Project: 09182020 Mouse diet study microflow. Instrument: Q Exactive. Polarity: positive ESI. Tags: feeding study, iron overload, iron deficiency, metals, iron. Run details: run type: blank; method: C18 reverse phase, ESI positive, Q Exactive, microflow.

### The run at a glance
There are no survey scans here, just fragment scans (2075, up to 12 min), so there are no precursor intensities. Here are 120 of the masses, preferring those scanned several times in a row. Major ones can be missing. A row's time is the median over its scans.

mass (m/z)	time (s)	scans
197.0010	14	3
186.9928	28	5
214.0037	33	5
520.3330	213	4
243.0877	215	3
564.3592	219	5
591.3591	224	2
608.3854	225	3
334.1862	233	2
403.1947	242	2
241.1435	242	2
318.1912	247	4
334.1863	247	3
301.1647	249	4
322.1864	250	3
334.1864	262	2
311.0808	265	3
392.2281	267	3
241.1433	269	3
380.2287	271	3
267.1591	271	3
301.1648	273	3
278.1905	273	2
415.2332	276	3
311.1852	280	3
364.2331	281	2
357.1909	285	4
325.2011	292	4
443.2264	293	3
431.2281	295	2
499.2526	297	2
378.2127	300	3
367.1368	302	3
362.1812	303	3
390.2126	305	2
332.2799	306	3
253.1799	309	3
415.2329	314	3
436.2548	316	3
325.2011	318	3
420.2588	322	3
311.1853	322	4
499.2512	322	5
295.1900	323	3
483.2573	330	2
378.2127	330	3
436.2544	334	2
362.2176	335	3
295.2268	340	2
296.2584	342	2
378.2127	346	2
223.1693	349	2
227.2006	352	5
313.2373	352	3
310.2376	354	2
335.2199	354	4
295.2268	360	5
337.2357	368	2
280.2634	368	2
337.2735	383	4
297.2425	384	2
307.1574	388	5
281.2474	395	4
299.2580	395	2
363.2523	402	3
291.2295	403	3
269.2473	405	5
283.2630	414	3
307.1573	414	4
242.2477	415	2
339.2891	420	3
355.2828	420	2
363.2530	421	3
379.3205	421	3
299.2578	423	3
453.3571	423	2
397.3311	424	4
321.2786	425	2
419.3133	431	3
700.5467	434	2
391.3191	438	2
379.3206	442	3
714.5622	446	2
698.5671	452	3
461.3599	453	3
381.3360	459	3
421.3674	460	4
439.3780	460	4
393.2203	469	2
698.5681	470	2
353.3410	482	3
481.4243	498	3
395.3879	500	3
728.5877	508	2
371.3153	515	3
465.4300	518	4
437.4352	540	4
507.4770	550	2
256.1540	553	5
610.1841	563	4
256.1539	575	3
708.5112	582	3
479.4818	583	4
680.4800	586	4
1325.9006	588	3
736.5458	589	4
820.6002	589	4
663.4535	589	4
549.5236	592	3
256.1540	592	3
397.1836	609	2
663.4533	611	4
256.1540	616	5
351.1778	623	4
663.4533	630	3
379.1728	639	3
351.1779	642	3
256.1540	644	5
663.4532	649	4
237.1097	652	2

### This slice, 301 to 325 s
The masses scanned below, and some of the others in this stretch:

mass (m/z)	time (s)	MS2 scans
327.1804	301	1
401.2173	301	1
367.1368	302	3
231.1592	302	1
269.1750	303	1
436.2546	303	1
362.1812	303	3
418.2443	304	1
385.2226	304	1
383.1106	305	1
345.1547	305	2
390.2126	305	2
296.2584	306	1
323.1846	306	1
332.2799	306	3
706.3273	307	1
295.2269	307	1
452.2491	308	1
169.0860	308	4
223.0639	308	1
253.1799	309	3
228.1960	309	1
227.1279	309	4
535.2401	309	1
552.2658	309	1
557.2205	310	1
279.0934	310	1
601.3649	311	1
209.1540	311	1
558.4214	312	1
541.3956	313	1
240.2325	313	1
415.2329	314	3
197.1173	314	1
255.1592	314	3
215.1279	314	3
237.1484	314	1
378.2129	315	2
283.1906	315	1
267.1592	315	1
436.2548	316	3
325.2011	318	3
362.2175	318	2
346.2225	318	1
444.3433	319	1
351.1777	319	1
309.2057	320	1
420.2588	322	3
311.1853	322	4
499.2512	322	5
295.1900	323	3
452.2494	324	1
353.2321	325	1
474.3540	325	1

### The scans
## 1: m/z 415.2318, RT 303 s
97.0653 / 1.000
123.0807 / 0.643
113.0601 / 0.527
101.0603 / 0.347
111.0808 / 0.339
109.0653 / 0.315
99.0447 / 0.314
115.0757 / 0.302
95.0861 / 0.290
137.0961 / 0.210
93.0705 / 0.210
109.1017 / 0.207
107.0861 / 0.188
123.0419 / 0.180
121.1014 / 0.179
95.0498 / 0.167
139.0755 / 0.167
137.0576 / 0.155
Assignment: Ion C21H35O8+, likely [M+H]+ of C21H34O8; structure open.
Peaks: 93.0705 C7H9+; 95.0498 C6H7O+; 95.0861 C7H11+; 97.0653 C6H9O+; 99.0447 C5H7O2+; 101.0603 C5H9O2+; 107.0861 C8H11+; 109.0653 C7H9O+; 109.1017 C8H13+; 111.0808 C7H11O+; 113.0601 C6H9O2+; 115.0757 C6H11O2+; 139.0755 C8H11O2+

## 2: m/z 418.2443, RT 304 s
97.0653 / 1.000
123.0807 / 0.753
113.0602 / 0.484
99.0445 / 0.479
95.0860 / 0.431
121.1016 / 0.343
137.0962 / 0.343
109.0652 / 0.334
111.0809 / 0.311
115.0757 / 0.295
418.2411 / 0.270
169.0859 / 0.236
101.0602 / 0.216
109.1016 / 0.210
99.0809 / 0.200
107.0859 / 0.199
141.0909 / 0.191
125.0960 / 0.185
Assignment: Best ion formula, uncertain: C20H36NO8+.
Peaks: 95.0860 C7H11+; 97.0653 C6H9O+; 99.0445 C5H7O2+; 99.0809 C6H11O+; 101.0602 C5H9O2+; 107.0859 C8H11+; 109.0652 C7H9O+; 109.1016 C8H13+; 111.0809 C7H11O+; 113.0602 C6H9O2+; 115.0757 C6H11O2+; 141.0909 C8H13O2+; 169.0859 C9H13O3+; 418.2411 C20H36NO8+ precursor

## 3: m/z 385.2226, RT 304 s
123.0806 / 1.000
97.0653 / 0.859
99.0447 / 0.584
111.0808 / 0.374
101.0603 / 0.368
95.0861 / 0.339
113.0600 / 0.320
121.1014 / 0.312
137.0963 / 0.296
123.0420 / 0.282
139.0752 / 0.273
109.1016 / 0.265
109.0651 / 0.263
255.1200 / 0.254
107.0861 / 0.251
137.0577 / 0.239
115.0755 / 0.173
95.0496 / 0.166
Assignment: Tentative formulas, best first: C20H33O7+, score 0.72. If C20H33O7+: fragments: 139.0752 C8H11O2+, 115.0755 C6H11O2+, 113.0600 C6H9O2+, 111.0808 C7H11O+, 109.1016 C8H13+, 109.0651 C7H9O+, 107.0861 C8H11+, 101.0603 C5H9O2+, 99.0447 C5H7O2+, 97.0653 C6H9O+, 95.0861 C7H11+, 95.0496 C6H7O+.

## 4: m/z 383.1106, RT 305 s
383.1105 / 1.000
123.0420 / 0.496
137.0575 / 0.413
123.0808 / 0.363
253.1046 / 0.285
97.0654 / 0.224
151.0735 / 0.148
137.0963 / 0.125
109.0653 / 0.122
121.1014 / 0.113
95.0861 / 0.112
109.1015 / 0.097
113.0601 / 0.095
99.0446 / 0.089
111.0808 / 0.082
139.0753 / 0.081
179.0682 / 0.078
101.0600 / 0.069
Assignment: Ion C16H24KO8+, likely [M+K]+ of C16H24O8; structure open. Another ion of the same compound would help confirm this.
Peaks: 95.0861 C7H11+; 97.0654 C6H9O+; 99.0446 C5H7O2+; 101.0600 C5H9O2+; 109.0653 C7H9O+; 109.1015 C8H13+; 111.0808 C7H11O+; 113.0601 C6H9O2+; 139.0753 C8H11O2+; 383.1105 C16H24KO8+ precursor

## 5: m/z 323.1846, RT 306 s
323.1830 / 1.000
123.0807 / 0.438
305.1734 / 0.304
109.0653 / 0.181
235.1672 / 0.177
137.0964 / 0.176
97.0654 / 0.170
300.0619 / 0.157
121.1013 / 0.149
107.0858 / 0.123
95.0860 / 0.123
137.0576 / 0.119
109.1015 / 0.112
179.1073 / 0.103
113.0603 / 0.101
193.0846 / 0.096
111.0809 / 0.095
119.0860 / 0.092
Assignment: Small ions: 119.0860 C9H11+, 113.0603 C6H9O2+, 111.0809 C7H11O+, 109.1015 C8H13+, 109.0653 C7H9O+, 107.0858 C8H11+, 97.0654 C6H9O+, 95.0860 C7H11+.

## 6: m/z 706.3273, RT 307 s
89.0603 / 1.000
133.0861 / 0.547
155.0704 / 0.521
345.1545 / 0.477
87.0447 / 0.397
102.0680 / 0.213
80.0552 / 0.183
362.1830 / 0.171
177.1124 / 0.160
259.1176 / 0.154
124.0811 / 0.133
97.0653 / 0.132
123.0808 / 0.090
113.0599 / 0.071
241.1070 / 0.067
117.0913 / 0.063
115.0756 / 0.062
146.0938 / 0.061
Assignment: Best ion formula, uncertain: C32H52NO16+.
Peaks: 87.0447 C4H7O2+; 89.0603 C4H9O2+; 97.0653 C6H9O+; 113.0599 C6H9O2+; 115.0756 C6H11O2+; 117.0913 C6H13O2+; 133.0861 C6H13O3+; 155.0704 C8H11O3+; 177.1124 C8H17O4+; 241.1070 C12H17O5+; 259.1176 C12H19O6+; 345.1545 C16H25O8+; 362.1830 C16H28NO8+

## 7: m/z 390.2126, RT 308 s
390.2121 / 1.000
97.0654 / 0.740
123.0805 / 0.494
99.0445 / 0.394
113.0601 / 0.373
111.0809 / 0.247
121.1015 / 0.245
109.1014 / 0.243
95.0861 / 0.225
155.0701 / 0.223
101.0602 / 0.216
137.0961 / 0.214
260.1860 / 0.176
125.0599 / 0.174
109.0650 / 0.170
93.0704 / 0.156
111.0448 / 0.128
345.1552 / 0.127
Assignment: Best ion formula, uncertain: C18H32NO8+.
Peaks: 93.0704 C7H9+; 95.0861 C7H11+; 97.0654 C6H9O+; 99.0445 C5H7O2+; 101.0602 C5H9O2+; 109.0650 C7H9O+; 109.1014 C8H13+; 111.0448 C6H7O2+; 111.0809 C7H11O+; 113.0601 C6H9O2+; 125.0599 C7H9O2+; 155.0701 C8H11O3+; 260.1860 C13H26NO4+; 345.1552 C16H25O8+ (loss of C2H7N); 390.2121 C18H32NO8+ precursor

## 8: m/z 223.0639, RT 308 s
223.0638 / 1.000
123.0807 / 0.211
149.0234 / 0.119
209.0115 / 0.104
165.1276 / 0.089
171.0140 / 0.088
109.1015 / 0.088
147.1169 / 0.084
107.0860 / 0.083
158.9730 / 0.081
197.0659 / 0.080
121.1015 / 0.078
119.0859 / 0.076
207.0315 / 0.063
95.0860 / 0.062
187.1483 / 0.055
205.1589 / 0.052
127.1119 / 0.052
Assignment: Small ions: 127.1119 C8H15O+, 119.0859 C9H11+, 107.0860 C8H11+, 95.0860 C7H11+.

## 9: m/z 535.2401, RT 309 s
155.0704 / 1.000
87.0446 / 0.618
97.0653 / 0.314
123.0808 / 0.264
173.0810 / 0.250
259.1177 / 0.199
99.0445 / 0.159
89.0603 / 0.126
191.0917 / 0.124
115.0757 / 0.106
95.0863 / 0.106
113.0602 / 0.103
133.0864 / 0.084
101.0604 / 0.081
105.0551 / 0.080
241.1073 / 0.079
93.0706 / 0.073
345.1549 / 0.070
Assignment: [M+H]+ of C24H38O13; best candidate, uncertain: CC(O)CC(=O)OC(C)CC(=O)OC(C)CC(=O)OC(C)CC(=O)OC(C)CC(=O)OC(C)CC(=O)O.
Peaks: 87.0446 C4H7O2+; 89.0603 C4H9O2+; 93.0706 C7H9+; 95.0863 C7H11+; 97.0653 C6H9O+; 99.0445 C5H7O2+; 101.0604 C5H9O2+; 105.0551 C4H9O3+; 113.0602 C6H9O2+; 115.0757 C6H11O2+; 133.0864 C6H13O3+; 155.0704 C8H11O3+; 173.0810 C8H13O4+; 191.0917 C8H15O5+; 241.1073 C12H17O5+; 259.1177 C12H19O6+; 345.1549 C16H25O8+
Possible structures for C24H38O13 [M+H]+ (probability): CC(O)CC(=O)OC(C)CC(=O)OC(C)CC(=O)OC(C)CC(=O)OC(C)CC(=O)OC(C)CC(=O)O: 0.69; other: 0.31

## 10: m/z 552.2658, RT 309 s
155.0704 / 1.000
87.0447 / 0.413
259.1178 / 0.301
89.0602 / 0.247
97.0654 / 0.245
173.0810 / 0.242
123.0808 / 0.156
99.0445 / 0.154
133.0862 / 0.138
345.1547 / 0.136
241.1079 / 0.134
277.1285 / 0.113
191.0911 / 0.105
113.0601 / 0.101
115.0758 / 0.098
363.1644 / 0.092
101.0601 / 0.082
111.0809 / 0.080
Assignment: Comes out with scan 9, and the two masses fit one molecule, C24H38O13, as [M+H]+ there and [M+NH4]+ here. [M+NH4]+ of C24H38O13, probably CC(O)CC(=O)OC(C)CC(=O)OC(C)CC(=O)OC(C)CC(=O)OC(C)CC(=O)OC(C)CC(=O)O. Likely class: Carboxylic acids and derivatives.
Peaks: 87.0447 C4H7O2+; 89.0602 C4H9O2+; 97.0654 C6H9O+; 99.0445 C5H7O2+; 101.0601 C5H9O2+; 111.0809 C7H11O+; 113.0601 C6H9O2+; 115.0758 C6H11O2+; 133.0862 C6H13O3+ from *C(C)OC(=O)CC(C)O; 155.0704 C8H11O3+; 173.0810 C8H13O4+; 191.0911 C8H15O5+; 241.1079 C12H17O5+; 259.1178 C12H19O6+; 277.1285 C12H21O7+; 345.1547 C16H25O8+
Possible structures for C24H38O13 [M+NH4]+ (probability): CC(O)CC(=O)OC(C)CC(=O)OC(C)CC(=O)OC(C)CC(=O)OC(C)CC(=O)OC(C)CC(=O)O: 0.71; other: 0.29

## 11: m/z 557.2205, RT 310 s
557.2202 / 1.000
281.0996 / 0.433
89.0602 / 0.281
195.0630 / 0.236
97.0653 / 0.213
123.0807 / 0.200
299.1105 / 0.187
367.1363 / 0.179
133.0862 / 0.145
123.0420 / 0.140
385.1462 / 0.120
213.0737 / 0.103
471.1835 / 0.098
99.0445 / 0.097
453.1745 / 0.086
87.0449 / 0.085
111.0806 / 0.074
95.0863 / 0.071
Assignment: Comes out with scan 10, and the two masses fit one molecule, C24H38O13, as [M+NH4]+ there and [M+Na]+ here. So this ion is probably C24H38NaO13+.
Peaks: 87.0449 C4H7O2+; 89.0602 C4H9O2+; 95.0863 C7H11+; 97.0653 C6H9O+; 99.0445 C5H7O2+; 111.0806 C7H11O+; 133.0862 C6H13O3+; 195.0630 C8H12NaO4+; 213.0737 C8H14NaO5+; 281.0996 C12H18NaO6+; 299.1105 C12H20NaO7+; 367.1363 C16H24NaO8+; 453.1745 C20H30NaO10+; 471.1835 C20H32NaO11+ (loss of C4H6O2); 557.2202 C24H38NaO13+ precursor

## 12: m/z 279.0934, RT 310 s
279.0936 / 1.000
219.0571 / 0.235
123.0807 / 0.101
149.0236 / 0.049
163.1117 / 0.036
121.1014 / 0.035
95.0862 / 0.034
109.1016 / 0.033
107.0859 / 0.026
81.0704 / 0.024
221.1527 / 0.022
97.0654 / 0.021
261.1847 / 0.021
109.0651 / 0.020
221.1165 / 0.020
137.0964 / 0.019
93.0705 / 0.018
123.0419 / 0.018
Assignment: Best ion formula, uncertain: C18H16OP+. This scan alone may not settle the call.

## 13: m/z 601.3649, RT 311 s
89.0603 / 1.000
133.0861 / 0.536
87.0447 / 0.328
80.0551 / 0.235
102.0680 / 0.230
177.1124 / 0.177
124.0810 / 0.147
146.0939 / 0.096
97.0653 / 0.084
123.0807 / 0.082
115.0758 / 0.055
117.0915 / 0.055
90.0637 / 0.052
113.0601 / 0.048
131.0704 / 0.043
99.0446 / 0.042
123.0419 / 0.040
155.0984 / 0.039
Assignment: Small ions: 133.0861 C6H13O3+, 117.0915 C6H13O2+, 115.0758 C6H11O2+, 97.0653 C6H9O+, 89.0603 C4H9O2+, 87.0447 C4H7O2+. Possible markers: 133.0861 (polyethylene glycol unit), 89.0603 (polyethylene glycol unit).

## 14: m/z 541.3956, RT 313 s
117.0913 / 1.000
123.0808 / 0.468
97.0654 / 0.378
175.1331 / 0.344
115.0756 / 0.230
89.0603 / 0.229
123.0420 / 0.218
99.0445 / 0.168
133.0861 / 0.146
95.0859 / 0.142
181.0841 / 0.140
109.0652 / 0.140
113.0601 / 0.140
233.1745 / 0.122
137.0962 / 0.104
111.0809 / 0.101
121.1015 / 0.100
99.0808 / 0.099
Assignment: [M+H]+ of C27H56O10, probably PPG (9), CC(O)COC(C)COC(C)COC(C)COC(C)COC(C)COC(C)COC(C)COC(C)CO. Likely class: Organooxygen compounds.
Peaks: 89.0603 C4H9O2+ from *COC(C)CO; 95.0859 C7H11+; 97.0654 C6H9O+; 99.0445 C5H7O2+; 99.0808 C6H11O+; 109.0652 C7H9O+; 111.0809 C7H11O+; 113.0601 C6H9O2+; 115.0756 C6H11O2+; 117.0913 C6H13O2+; 133.0861 C6H13O3+; 175.1331 C9H19O3+
Possible structures for C27H56O10 [M+H]+ (probability): PPG (9), CC(O)COC(C)COC(C)COC(C)COC(C)COC(C)COC(C)COC(C)COC(C)CO: 0.83; other: 0.17

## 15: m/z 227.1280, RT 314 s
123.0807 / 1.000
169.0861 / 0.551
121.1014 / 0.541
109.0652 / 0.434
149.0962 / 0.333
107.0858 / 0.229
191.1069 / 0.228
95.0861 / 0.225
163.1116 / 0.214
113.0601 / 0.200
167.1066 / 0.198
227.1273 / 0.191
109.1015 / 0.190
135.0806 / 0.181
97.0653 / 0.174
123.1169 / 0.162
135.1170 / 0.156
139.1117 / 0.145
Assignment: Ion C12H19O4+, likely [M+H]+ of C12H18O4; structure open.
Peaks: 95.0861 C7H11+; 97.0653 C6H9O+; 107.0858 C8H11+; 109.0652 C7H9O+; 109.1015 C8H13+; 113.0601 C6H9O2+; 135.0806 C9H11O+ (loss of C3H8O3); 139.1117 C9H15O+ (loss of C3H4O3); 149.0962 C10H13O+ (loss of C2H6O3); 163.1116 C11H15O+ (loss of CH2O2 + H2O); 167.1066 C10H15O2+ (loss of C2H4O2); 169.0861 C9H13O3+ (loss of C3H6O); 191.1069 C12H15O2+ (loss of 2 H2O); 227.1273 C12H19O4+ precursor

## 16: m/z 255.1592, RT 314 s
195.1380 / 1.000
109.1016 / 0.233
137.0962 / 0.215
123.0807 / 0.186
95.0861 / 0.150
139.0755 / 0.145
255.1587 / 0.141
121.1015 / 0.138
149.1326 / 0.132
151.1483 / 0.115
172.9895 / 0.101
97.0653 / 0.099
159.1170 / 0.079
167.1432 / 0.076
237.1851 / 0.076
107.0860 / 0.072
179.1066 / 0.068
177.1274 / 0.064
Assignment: Ion formula C14H23O4+; adduct and structure open.
Peaks: 95.0861 C7H11+; 97.0653 C6H9O+; 107.0860 C8H11+; 109.1016 C8H13+; 139.0755 C8H11O2+; 149.1326 C11H17+; 151.1483 C11H19+; 159.1170 C12H15+; 167.1432 C11H19O+ (loss of C3H4O3); 177.1274 C12H17O+ (loss of C2H6O3); 179.1066 C11H15O2+ (loss of C3H8O2); 195.1380 C12H19O2+ (loss of C2H4O2); 255.1587 C14H23O4+ precursor

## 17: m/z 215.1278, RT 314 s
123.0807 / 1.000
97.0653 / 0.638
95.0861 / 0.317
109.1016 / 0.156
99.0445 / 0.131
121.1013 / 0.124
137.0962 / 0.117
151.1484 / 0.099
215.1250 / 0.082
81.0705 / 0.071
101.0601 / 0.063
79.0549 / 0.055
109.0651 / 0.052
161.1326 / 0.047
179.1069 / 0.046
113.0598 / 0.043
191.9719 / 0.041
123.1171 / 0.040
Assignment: Ion C11H19O4+, likely [M+H]+ of C11H18O4; structure open.
Peaks: 79.0549 C6H7+; 81.0705 C6H9+; 95.0861 C7H11+; 97.0653 C6H9O+; 99.0445 C5H7O2+; 101.0601 C5H9O2+; 109.0651 C7H9O+; 109.1016 C8H13+; 113.0598 C6H9O2+; 179.1069 C11H15O2+ (loss of 2 H2O)

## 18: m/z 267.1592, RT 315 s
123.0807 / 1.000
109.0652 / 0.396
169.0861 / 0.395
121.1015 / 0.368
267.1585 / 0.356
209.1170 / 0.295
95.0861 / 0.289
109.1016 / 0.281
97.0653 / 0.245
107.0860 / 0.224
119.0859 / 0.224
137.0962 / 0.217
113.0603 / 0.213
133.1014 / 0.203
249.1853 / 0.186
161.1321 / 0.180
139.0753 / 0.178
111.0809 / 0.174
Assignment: Ion formula C15H23O4+; adduct and structure open.
Peaks: 95.0861 C7H11+; 97.0653 C6H9O+; 107.0860 C8H11+; 109.0652 C7H9O+; 109.1016 C8H13+; 111.0809 C7H11O+; 113.0603 C6H9O2+; 119.0859 C9H11+; 133.1014 C10H13+; 139.0753 C8H11O2+; 161.1321 C12H17+; 169.0861 C9H13O3+ (loss of C6H10O); 209.1170 C12H17O3+ (loss of C3H6O); 267.1585 C15H23O4+ precursor

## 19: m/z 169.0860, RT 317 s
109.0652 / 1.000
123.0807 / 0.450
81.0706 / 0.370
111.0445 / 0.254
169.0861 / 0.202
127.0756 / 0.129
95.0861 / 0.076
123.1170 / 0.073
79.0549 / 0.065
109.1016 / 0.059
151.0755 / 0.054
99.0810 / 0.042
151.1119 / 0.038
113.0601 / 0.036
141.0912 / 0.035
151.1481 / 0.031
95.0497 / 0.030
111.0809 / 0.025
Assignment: Ion formula C9H13O3+; adduct and structure open.
Peaks: 79.0549 C6H7+ (loss of C3H6O3); 81.0706 C6H9+ (loss of C3H4O3); 95.0861 C7H11+ (loss of C2H2O3); 99.0810 C6H11O+ (loss of C3H2O2); 109.0652 C7H9O+ (loss of C2H4O2); 111.0445 C6H7O2+ (loss of C3H6O); 127.0756 C7H11O2+ (loss of C2H2O); 151.0755 C9H11O2+ (loss of H2O); 169.0861 C9H13O3+ precursor

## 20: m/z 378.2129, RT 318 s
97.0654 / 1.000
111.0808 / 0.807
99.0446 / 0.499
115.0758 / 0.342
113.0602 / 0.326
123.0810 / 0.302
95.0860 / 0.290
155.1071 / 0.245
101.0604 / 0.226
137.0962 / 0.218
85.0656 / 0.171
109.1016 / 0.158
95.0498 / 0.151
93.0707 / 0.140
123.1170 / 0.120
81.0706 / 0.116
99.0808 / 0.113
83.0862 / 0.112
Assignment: Ion formula C17H32NO8+; adduct and structure open.
Peaks: 81.0706 C6H9+; 83.0862 C6H11+; 85.0656 C5H9O+; 93.0707 C7H9+; 95.0498 C6H7O+; 95.0860 C7H11+; 97.0654 C6H9O+; 99.0446 C5H7O2+; 99.0808 C6H11O+; 101.0604 C5H9O2+; 109.1016 C8H13+; 111.0808 C7H11O+; 113.0602 C6H9O2+; 115.0758 C6H11O2+; 155.1071 C9H15O2+
Possible structures for C17H28O8 [M+NH4]+ (probability): C(OCC(COCC1CO1)(COCC1CO1)COCC1CO1)C1CO1: 0.25; other: 0.75

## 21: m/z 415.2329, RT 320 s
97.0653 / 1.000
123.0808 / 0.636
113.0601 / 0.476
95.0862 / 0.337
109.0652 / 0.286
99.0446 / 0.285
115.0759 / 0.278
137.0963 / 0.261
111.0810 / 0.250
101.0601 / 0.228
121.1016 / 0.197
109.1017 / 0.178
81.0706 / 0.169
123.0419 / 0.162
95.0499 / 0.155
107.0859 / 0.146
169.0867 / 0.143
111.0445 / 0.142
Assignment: Ion C21H35O8+, likely [M+H]+ of C21H34O8; structure open.
Peaks: 81.0706 C6H9+; 95.0499 C6H7O+; 95.0862 C7H11+; 97.0653 C6H9O+; 99.0446 C5H7O2+; 101.0601 C5H9O2+; 107.0859 C8H11+; 109.0652 C7H9O+; 109.1017 C8H13+; 111.0445 C6H7O2+; 111.0810 C7H11O+; 113.0601 C6H9O2+; 115.0759 C6H11O2+; 169.0867 C9H13O3+

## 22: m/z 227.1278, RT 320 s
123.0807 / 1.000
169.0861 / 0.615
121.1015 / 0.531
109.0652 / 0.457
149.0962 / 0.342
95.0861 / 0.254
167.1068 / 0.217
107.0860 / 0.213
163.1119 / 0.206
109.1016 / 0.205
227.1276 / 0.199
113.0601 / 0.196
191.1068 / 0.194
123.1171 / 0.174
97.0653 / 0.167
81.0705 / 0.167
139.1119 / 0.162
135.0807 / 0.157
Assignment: Ion C12H19O4+, likely [M+H]+ of C12H18O4; structure open.
Peaks: 81.0705 C6H9+; 95.0861 C7H11+; 97.0653 C6H9O+; 107.0860 C8H11+; 109.0652 C7H9O+; 109.1016 C8H13+; 113.0601 C6H9O2+; 135.0807 C9H11O+ (loss of C3H8O3); 139.1119 C9H15O+ (loss of C3H4O3); 149.0962 C10H13O+ (loss of C2H6O3); 163.1119 C11H15O+ (loss of CH2O2 + H2O); 167.1068 C10H15O2+ (loss of C2H4O2); 169.0861 C9H13O3+ (loss of C3H6O); 191.1068 C12H15O2+ (loss of 2 H2O); 227.1276 C12H19O4+ precursor

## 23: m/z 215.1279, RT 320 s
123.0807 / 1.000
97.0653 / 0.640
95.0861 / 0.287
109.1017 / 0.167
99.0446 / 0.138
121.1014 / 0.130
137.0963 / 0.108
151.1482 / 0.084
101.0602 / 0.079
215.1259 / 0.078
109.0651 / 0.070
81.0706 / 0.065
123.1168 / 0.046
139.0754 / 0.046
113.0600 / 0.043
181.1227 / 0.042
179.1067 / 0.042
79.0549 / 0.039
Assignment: Ion C11H19O4+, likely [M+H]+ of C11H18O4; structure open.
Peaks: 81.0706 C6H9+; 95.0861 C7H11+; 97.0653 C6H9O+; 99.0446 C5H7O2+; 101.0602 C5H9O2+; 109.0651 C7H9O+; 109.1017 C8H13+; 113.0600 C6H9O2+; 139.0754 C8H11O2+ (loss of C3H8O2); 179.1067 C11H15O2+ (loss of 2 H2O)

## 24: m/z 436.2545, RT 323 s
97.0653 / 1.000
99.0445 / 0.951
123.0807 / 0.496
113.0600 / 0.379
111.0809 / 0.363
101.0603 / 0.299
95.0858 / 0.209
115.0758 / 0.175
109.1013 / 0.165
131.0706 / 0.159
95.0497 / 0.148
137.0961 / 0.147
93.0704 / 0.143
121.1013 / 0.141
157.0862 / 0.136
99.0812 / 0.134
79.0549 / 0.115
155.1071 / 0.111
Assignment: Ion C20H38NO9+, likely [M+NH4]+ of C20H34O9; structure open.
Peaks: 79.0549 C6H7+; 93.0704 C7H9+; 95.0497 C6H7O+; 95.0858 C7H11+; 97.0653 C6H9O+; 99.0445 C5H7O2+; 99.0812 C6H11O+; 101.0603 C5H9O2+; 109.1013 C8H13+; 111.0809 C7H11O+; 113.0600 C6H9O2+; 115.0758 C6H11O2+; 131.0706 C6H11O3+; 155.1071 C9H15O2+; 157.0862 C8H13O3+

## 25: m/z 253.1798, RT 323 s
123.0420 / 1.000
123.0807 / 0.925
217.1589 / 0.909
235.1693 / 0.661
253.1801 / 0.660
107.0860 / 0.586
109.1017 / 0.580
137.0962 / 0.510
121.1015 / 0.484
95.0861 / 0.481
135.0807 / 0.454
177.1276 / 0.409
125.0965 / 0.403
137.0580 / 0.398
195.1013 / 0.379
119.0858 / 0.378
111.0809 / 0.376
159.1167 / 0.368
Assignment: Ion formula C15H25O3+; adduct and structure open.
Peaks: 95.0861 C7H11+; 107.0860 C8H11+; 109.1017 C8H13+; 111.0809 C7H11O+; 119.0858 C9H11+; 135.0807 C9H11O+; 159.1167 C12H15+; 177.1276 C12H17O+ (loss of C3H8O2); 195.1013 C11H15O3+ (loss of C4H10); 217.1589 C15H21O+ (loss of 2 H2O); 235.1693 C15H23O2+ (loss of H2O); 253.1801 C15H25O3+ precursor

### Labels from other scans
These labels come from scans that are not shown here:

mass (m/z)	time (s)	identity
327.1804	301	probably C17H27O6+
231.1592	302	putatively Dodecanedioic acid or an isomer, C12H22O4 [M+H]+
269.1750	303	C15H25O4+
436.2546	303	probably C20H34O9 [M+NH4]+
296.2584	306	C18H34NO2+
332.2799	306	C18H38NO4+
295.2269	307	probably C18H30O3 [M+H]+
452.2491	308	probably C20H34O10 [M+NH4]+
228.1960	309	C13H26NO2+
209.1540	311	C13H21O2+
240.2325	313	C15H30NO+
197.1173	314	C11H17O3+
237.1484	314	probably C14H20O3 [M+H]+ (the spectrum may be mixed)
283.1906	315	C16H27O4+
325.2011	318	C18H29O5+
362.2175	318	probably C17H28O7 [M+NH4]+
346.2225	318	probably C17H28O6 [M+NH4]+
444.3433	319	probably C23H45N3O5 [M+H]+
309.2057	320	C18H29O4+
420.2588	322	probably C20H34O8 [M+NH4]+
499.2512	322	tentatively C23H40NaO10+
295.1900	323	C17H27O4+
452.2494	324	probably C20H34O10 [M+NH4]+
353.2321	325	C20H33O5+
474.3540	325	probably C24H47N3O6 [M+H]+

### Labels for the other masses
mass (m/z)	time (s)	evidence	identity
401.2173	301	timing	probably [M+H-H2O]+ of the molecule that gives 436.2546 (C20H34O9)
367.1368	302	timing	probably [M+Na]+ of the molecule that gives 383.1106 (C16H24O8)
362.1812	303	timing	probably [M+NH4]+ of the molecule that gives 383.1106 (C16H24O8)
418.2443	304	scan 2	tentatively C20H36NO8+
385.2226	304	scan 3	unlabelled
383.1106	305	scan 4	probably C16H24O8 [M+K]+
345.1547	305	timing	probably [M+H]+ of the molecule that gives 383.1106 (C16H24O8)
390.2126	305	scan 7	tentatively C18H32NO8+
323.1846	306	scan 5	unlabelled
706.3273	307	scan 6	tentatively C32H52NO16+
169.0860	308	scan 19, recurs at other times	C9H13O3+ (perhaps background, or a peak's tail)
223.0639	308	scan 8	unlabelled
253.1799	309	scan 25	C15H25O3+
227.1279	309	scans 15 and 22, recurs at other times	probably C12H18O4 [M+H]+ (perhaps background, or a peak's tail)
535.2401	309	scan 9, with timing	probably [M+H]+ of the molecule that gives 552.2658 (C24H38O13), usually a lab contaminant
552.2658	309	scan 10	likely CC(O)CC(=O)OC(C)CC(=O)OC(C)CC(=O)OC(C)CC(=O)OC(C)CC(=O)OC(C)CC(=O)O, C24H38O13 [M+NH4]+, usually a lab contaminant
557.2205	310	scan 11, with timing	probably [M+Na]+ of the molecule that gives 552.2658 (C24H38O13), usually a lab contaminant
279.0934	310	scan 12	tentatively C18H16OP+
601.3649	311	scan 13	unlabelled
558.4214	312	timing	probably [M+NH4]+ of the molecule that gives 541.3956 (likely PPG (9)), usually a lab contaminant
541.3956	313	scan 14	likely PPG (9), C27H56O10 [M+H]+, usually a lab contaminant
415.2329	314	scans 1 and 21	probably C21H34O8 [M+H]+
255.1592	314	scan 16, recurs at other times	C14H23O4+ (perhaps background, or a peak's tail)
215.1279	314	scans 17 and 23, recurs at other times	probably C11H18O4 [M+H]+ (perhaps background, or a peak's tail)
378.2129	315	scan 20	C17H32NO8+
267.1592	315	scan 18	C15H23O4+
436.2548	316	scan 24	probably C20H34O9 [M+NH4]+
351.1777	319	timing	probably [M+Na]+ of the molecule that gives 346.2225 (C17H28O6)
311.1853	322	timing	probably [M+H-H2O]+ of the molecule that gives 346.2225 (C17H28O6)

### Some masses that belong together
- At 303 s, 2 masses probably come from one molecule, C20H34O9: 436.2546 [M+NH4]+ and 401.2173 [M+H-H2O]+.
- At 305 s, 4 masses probably come from one molecule, C16H24O8: 383.1106 [M+K]+, 345.1547 [M+H]+, 367.1368 [M+Na]+ and 362.1812 [M+NH4]+.
- At 309 s, 3 masses probably come from one molecule, likely CC(O)CC(=O)OC(C)CC(=O)OC(C)CC(=O)OC(C)CC(=O)OC(C)CC(=O)OC(C)CC(=O)O (C24H38O13), usually a lab contaminant: 552.2658 [M+NH4]+, 535.2401 [M+H]+ and 557.2205 [M+Na]+.
- At 313 s, 2 masses probably come from one molecule, likely PPG (9) (C27H56O10), usually a lab contaminant: 541.3956 [M+H]+ and 558.4214 [M+NH4]+.
- At 318 s, 3 masses probably come from one molecule, C17H28O6: 346.2225 [M+NH4]+, 351.1777 [M+Na]+ and 311.1853 [M+H-H2O]+.